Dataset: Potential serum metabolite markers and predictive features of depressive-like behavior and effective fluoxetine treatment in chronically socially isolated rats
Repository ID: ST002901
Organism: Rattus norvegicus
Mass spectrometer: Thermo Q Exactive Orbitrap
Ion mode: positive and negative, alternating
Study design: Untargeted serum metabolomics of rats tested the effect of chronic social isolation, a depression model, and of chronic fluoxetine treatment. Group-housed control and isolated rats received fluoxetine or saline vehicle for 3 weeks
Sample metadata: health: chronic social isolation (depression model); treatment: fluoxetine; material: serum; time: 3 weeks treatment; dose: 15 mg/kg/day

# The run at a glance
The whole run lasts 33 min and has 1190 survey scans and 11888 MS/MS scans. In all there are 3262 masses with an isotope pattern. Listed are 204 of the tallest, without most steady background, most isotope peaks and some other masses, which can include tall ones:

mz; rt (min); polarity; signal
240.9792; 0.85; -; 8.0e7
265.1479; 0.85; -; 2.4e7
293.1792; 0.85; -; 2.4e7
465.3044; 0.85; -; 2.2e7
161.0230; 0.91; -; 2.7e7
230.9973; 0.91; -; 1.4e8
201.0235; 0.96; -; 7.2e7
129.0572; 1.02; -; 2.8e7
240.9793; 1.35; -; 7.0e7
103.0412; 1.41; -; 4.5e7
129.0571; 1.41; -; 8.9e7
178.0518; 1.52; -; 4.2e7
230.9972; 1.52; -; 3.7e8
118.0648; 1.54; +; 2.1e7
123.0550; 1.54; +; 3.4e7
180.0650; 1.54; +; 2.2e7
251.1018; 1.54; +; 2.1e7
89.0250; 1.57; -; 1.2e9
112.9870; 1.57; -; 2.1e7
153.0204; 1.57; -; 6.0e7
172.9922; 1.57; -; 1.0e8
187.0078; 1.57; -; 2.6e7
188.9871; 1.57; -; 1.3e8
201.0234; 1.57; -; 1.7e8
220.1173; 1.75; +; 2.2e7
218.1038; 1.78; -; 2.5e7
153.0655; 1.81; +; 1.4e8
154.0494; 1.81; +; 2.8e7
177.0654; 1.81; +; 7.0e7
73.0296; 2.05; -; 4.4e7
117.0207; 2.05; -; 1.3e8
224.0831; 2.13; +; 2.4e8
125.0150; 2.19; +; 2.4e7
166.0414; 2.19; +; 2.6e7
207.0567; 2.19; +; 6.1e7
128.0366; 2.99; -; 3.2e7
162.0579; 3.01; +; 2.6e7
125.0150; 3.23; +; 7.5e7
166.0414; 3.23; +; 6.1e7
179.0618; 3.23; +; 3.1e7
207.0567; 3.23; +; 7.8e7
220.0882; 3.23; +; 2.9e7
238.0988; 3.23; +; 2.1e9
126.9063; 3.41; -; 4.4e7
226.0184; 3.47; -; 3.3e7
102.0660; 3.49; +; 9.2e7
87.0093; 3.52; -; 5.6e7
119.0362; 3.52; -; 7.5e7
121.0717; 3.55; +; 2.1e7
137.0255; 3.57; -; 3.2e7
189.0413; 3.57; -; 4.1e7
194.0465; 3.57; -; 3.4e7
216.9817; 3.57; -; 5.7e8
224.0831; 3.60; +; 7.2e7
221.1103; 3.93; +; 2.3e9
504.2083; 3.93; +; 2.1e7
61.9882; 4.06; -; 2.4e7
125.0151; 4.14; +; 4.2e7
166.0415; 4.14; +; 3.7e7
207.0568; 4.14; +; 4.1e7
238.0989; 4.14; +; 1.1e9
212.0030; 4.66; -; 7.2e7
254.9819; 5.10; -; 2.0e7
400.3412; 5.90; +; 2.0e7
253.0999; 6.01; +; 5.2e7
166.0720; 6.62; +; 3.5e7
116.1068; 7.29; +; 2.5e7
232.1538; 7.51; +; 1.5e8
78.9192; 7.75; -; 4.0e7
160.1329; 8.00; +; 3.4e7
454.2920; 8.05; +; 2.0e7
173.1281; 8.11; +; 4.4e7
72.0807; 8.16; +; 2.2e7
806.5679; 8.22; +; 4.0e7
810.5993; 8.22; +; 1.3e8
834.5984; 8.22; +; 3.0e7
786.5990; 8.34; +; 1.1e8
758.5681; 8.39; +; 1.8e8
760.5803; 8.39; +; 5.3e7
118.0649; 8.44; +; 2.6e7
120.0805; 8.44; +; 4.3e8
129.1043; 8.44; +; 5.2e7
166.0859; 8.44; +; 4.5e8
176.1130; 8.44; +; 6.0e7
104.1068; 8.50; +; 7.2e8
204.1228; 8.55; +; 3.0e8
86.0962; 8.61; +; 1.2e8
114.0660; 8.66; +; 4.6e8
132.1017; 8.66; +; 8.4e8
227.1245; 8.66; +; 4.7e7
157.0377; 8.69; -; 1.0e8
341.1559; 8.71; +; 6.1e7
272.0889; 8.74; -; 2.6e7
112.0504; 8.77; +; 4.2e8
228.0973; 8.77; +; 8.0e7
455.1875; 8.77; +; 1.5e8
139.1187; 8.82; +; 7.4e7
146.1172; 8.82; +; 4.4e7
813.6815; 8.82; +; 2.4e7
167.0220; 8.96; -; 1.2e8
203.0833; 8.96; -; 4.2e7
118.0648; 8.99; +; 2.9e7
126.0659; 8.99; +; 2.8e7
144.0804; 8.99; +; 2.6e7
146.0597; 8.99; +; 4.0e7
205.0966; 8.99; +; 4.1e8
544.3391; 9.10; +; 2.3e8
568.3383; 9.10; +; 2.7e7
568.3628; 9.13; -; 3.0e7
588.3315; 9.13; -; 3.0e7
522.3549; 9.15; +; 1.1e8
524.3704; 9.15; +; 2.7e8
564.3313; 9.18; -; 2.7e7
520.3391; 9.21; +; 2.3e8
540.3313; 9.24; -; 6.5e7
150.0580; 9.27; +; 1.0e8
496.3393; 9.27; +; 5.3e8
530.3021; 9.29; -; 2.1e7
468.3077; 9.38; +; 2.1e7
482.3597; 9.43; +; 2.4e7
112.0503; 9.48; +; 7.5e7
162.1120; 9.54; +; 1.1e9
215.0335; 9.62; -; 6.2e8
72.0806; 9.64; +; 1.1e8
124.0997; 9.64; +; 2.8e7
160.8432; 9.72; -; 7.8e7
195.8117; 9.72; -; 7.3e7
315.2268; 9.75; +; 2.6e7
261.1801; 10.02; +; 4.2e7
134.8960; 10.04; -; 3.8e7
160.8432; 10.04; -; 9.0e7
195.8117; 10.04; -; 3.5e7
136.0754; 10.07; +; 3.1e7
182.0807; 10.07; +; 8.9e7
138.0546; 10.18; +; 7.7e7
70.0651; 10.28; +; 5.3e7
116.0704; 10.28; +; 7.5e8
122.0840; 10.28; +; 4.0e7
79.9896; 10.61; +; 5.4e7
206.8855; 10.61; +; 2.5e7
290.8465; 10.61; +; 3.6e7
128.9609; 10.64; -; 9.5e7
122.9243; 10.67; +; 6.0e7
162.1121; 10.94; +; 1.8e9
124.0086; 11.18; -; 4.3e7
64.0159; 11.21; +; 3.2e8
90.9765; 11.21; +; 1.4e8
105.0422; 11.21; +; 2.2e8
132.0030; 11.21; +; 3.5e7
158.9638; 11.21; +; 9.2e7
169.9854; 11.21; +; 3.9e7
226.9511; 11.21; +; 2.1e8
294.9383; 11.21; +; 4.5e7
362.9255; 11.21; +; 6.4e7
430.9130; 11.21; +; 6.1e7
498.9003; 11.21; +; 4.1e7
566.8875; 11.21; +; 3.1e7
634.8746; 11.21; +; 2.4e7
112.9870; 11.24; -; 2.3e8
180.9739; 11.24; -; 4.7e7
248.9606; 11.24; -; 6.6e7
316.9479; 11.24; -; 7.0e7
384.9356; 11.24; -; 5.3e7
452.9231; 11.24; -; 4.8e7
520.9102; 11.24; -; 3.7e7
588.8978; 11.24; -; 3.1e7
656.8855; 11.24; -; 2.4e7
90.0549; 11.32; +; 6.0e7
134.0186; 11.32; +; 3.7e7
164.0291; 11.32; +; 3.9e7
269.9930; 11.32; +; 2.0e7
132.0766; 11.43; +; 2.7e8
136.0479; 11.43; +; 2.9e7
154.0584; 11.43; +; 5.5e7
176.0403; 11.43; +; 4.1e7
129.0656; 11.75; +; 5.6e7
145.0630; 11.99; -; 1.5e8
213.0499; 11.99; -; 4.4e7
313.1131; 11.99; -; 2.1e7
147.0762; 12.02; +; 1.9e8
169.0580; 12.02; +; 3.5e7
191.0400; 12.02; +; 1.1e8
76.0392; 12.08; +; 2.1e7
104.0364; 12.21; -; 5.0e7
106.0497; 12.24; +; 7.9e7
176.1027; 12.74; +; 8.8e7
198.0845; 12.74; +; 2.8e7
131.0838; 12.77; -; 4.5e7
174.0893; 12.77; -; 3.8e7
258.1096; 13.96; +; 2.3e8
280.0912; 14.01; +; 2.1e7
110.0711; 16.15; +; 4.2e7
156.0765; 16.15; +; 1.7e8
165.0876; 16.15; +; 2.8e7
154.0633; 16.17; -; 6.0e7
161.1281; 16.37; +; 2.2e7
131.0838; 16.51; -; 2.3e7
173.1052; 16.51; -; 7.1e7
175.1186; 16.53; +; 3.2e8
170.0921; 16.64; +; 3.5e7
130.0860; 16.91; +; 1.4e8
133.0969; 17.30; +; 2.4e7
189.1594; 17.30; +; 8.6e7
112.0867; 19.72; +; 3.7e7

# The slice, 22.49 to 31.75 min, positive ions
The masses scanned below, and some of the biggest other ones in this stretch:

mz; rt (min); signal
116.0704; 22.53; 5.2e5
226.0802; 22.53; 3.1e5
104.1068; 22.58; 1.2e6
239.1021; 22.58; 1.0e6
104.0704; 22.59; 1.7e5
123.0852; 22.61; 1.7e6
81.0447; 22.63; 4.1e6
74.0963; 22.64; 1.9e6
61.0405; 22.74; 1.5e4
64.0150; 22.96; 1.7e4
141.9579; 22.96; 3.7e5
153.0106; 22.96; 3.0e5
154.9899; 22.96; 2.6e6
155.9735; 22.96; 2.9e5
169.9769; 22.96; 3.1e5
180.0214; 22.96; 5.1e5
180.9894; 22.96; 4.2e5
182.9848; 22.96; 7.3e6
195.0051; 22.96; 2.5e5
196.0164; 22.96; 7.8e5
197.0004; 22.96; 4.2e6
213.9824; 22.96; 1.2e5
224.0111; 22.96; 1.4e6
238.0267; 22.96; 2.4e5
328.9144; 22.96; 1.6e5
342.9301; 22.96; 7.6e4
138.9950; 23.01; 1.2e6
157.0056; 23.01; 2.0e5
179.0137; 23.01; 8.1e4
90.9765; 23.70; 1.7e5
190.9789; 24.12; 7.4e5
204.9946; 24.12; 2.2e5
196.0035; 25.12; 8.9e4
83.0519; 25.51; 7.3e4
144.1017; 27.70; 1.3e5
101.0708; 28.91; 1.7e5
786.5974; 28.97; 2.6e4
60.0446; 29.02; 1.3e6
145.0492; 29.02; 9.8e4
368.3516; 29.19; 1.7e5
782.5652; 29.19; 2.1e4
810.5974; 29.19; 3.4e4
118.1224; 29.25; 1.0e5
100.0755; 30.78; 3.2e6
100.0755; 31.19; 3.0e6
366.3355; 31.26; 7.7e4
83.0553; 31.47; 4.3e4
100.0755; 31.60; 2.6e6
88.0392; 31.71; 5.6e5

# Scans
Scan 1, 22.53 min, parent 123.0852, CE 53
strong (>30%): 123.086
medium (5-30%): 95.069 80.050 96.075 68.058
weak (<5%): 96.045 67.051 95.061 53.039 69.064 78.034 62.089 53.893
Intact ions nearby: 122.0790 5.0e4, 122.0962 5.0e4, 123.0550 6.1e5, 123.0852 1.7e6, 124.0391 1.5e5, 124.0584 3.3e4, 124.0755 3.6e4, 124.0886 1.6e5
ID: Precursor loses HCN to 96.075.

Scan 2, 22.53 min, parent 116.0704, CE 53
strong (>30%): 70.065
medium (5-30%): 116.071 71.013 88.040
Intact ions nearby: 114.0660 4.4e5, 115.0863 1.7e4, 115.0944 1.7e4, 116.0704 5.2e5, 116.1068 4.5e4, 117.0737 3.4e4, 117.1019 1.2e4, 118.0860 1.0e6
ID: Tentatively Proline, O=C(O)C1CCCN1 (C5H9NO2, [M+H]+). Class: Carboxylic acids and derivatives.
Peak formulas, by exact mass:
- 116.071: C5H10NO2+ precursor
- 88.040: C3H6NO2+ loss of C2H4
- 71.013: C3H3O2+ loss of C2H7N
- 70.065: C4H8N+ loss of CH2O2
Possible structures for C5H9NO2 [M+H]+ (probability):
- Proline, O=C(O)C1CCCN1 0.59
- other 0.41

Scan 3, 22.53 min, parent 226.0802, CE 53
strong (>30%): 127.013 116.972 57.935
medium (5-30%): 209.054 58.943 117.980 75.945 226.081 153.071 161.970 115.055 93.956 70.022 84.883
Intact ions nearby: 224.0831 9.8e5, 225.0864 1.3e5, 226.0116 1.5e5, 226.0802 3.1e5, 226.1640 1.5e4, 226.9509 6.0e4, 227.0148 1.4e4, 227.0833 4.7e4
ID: Composition C12H15ClNO+; not identified further. What was isolated is the M+2 isotope of that ion.

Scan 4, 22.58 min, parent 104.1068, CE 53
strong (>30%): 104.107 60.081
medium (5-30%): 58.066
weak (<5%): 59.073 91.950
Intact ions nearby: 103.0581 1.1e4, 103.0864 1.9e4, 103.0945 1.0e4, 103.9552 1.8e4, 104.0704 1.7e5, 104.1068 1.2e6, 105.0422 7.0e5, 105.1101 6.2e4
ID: Tentatively Choline, C[N+](C)(C)CCO (C5H14NO, [M]+). Class: Organonitrogen compounds.
Peak formulas, by exact mass:
- 104.107: C5H14NO+ precursor
- 60.081: C3H10N+ loss of C2H4O
- 58.066: C3H8N+ loss of C2H6O
Possible structures for C5H14NO [M]+ (probability):
- Choline, C[N+](C)(C)CCO 0.58
- other 0.42

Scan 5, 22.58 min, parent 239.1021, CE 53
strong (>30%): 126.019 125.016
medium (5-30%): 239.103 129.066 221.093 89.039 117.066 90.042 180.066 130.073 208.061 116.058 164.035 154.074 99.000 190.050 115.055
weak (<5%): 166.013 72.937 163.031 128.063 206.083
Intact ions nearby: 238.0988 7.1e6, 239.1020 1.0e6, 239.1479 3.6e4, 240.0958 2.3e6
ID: Composition C13H17ClNO+; not identified further. What was isolated is the M+1 isotope of that ion.

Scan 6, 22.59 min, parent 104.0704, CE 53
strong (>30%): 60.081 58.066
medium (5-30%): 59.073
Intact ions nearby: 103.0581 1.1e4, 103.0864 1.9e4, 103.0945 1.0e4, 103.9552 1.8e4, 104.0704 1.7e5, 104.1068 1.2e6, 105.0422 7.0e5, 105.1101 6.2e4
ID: Ion C4H10NO2+, likely [M+H]+ of C4H9NO2; structure open. The spectrum may be mixed.
Peak formulas, by exact mass:
- 60.081: C3H10N+ loss of CO2
- 58.066: C3H8N+ loss of CH2O2

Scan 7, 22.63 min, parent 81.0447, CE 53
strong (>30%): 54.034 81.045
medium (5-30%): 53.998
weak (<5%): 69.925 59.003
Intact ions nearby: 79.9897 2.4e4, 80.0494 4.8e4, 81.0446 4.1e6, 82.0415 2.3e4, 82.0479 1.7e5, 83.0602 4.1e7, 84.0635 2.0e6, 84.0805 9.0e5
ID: Ion C4H5N2+, likely [M+H]+ of C4H4N2; structure open.
Peak formulas, by exact mass:
- 81.045: C4H5N2+ precursor
- 54.034: C3H4N+ loss of HCN
Possible structures (probability):
- Pyridazine, c1ccnnc1 as [M+H]+ 0.23
- Pyrimidine, c1cncnc1 as [M+H]+ 0.12
- Pyrazine, c1cnccn1 as [M+H]+ 0.05
- 1H-imidazol-5-ylmethanol, OCc1cnc[nH]1 as [M+H-H2O]+ 0.04
- other 0.56

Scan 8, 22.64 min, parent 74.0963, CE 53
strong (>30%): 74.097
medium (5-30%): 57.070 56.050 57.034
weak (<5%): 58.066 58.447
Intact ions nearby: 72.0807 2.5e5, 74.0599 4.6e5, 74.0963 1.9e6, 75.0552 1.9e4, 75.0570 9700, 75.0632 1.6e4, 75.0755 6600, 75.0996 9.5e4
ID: Ion C4H12N+, likely [M+H]+ of C4H11N; structure open.

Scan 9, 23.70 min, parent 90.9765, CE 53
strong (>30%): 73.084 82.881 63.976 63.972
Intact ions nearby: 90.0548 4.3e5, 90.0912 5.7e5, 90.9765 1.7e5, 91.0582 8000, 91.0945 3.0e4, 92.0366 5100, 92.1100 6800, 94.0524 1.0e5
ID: Reads as salt cluster ion.

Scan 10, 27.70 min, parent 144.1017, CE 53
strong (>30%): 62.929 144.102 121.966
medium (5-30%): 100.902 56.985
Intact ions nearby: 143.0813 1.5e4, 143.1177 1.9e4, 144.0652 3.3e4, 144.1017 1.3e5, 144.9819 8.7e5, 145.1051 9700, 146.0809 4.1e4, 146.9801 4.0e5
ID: Composition C7H14NO2+; not identified further. Much of the strong signal is not assigned to this ion.

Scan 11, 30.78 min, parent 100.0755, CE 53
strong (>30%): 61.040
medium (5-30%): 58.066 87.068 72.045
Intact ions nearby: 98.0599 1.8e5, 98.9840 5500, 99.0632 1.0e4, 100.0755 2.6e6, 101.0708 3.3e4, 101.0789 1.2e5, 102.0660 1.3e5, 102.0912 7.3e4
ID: Ion C5H10NO+, likely [M+H]+ of C5H9NO; structure open. Much of the strong signal is not assigned to this ion.

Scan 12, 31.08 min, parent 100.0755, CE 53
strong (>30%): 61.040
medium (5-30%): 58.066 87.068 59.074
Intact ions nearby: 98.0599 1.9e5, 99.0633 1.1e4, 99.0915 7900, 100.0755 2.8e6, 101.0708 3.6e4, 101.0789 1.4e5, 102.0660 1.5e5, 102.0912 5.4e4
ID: Ion C5H10NO+, likely [M+H]+ of C5H9NO; structure open. Much of the strong signal is not assigned to this ion.

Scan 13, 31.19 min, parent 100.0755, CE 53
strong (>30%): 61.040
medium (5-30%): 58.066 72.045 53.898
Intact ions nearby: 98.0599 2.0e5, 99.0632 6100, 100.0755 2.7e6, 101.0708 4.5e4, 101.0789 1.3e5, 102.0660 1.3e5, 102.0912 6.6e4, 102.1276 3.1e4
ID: Best ion formula, uncertain: C5H10NO+. Much of the strong signal is not assigned to this ion.

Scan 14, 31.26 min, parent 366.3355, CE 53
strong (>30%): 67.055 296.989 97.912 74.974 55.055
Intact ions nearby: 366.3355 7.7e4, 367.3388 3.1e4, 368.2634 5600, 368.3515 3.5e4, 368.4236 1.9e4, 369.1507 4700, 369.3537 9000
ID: Best ion formula, uncertain: C23H44NO2+. Much of the strong signal is not assigned to this ion.

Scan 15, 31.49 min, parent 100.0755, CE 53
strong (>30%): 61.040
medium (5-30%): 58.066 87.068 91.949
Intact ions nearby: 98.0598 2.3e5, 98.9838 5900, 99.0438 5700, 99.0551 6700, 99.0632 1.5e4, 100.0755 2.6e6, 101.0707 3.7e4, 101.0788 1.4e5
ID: Composition C5H10NO+; not identified further. This scan alone may not settle the call. Much of the strong signal is not assigned to this ion.

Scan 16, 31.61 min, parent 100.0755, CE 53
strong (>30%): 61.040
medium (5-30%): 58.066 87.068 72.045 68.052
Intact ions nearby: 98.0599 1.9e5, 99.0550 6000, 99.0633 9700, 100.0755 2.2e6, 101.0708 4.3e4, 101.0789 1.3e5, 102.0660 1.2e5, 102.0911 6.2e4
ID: Ion C5H10NO+, likely [M+H]+ of C5H9NO; structure open. Much of the strong signal is not assigned to this ion.

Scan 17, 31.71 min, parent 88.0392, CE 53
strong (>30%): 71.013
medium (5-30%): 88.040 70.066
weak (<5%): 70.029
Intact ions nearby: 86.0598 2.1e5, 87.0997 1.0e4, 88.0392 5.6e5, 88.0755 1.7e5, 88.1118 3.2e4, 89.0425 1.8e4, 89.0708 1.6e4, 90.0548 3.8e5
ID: Composition C3H6NO2+; not identified further.
Peak formulas, by exact mass:
- 88.040: C3H6NO2+ precursor
- 71.013: C3H3O2+ loss of NH3

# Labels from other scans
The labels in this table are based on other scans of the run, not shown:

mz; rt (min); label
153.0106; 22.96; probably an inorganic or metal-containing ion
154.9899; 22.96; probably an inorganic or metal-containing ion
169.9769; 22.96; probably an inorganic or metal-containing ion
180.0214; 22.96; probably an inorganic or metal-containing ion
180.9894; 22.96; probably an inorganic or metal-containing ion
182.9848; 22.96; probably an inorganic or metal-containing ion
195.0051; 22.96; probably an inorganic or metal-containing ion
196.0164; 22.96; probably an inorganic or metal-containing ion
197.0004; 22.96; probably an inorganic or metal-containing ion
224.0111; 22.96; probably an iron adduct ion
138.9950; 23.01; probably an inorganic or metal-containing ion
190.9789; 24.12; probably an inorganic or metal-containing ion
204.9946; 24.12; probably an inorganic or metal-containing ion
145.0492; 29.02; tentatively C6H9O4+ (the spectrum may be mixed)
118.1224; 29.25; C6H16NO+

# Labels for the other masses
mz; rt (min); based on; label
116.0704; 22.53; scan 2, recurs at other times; tentatively Proline, C5H9NO2 [M+H]+ (perhaps background, or a peak's tail)
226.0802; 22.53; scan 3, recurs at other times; perhaps an isotope peak of C12H15ClNO+ (perhaps background, or a peak's tail)
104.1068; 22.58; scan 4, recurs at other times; tentatively Choline, C5H14NO [M]+ (perhaps background, or a peak's tail)
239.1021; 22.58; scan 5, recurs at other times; perhaps an isotope peak of C13H17ClNO+ (perhaps background, or a peak's tail)
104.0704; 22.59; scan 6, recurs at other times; probably C4H9NO2 [M+H]+ (the spectrum may be mixed) (perhaps background, or a peak's tail)
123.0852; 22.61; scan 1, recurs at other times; not assigned (perhaps background, or a peak's tail)
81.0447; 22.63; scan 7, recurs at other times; probably C4H4N2 [M+H]+ (perhaps background, or a peak's tail)
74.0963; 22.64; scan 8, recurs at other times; probably C4H11N [M+H]+ (perhaps background, or a peak's tail)
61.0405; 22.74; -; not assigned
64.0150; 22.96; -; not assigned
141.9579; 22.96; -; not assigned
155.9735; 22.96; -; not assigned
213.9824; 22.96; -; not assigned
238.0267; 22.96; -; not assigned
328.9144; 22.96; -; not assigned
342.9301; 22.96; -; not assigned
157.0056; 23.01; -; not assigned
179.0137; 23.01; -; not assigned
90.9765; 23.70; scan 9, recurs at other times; probably a salt cluster ion (perhaps background, or a peak's tail)
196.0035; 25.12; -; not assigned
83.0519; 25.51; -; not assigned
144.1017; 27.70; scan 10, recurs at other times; probably C7H14NO2+ (the spectrum may be mixed) (perhaps background, or a peak's tail)
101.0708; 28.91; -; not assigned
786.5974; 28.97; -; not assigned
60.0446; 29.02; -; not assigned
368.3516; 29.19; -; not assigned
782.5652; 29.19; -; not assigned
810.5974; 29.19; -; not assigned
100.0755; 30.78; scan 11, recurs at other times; probably C5H9NO [M+H]+ (the spectrum may be mixed) (perhaps background, or a peak's tail)
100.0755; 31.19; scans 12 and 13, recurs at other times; probably C5H9NO [M+H]+ (the spectrum may be mixed) (perhaps background, or a peak's tail)
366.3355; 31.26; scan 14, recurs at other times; tentatively C23H44NO2+ (the spectrum may be mixed) (perhaps background, or a peak's tail)
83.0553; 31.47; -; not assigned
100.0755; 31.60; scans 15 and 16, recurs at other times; probably C5H9NO [M+H]+ (the spectrum may be mixed) (perhaps background, or a peak's tail)
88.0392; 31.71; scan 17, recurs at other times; C3H6NO2+ (perhaps background, or a peak's tail)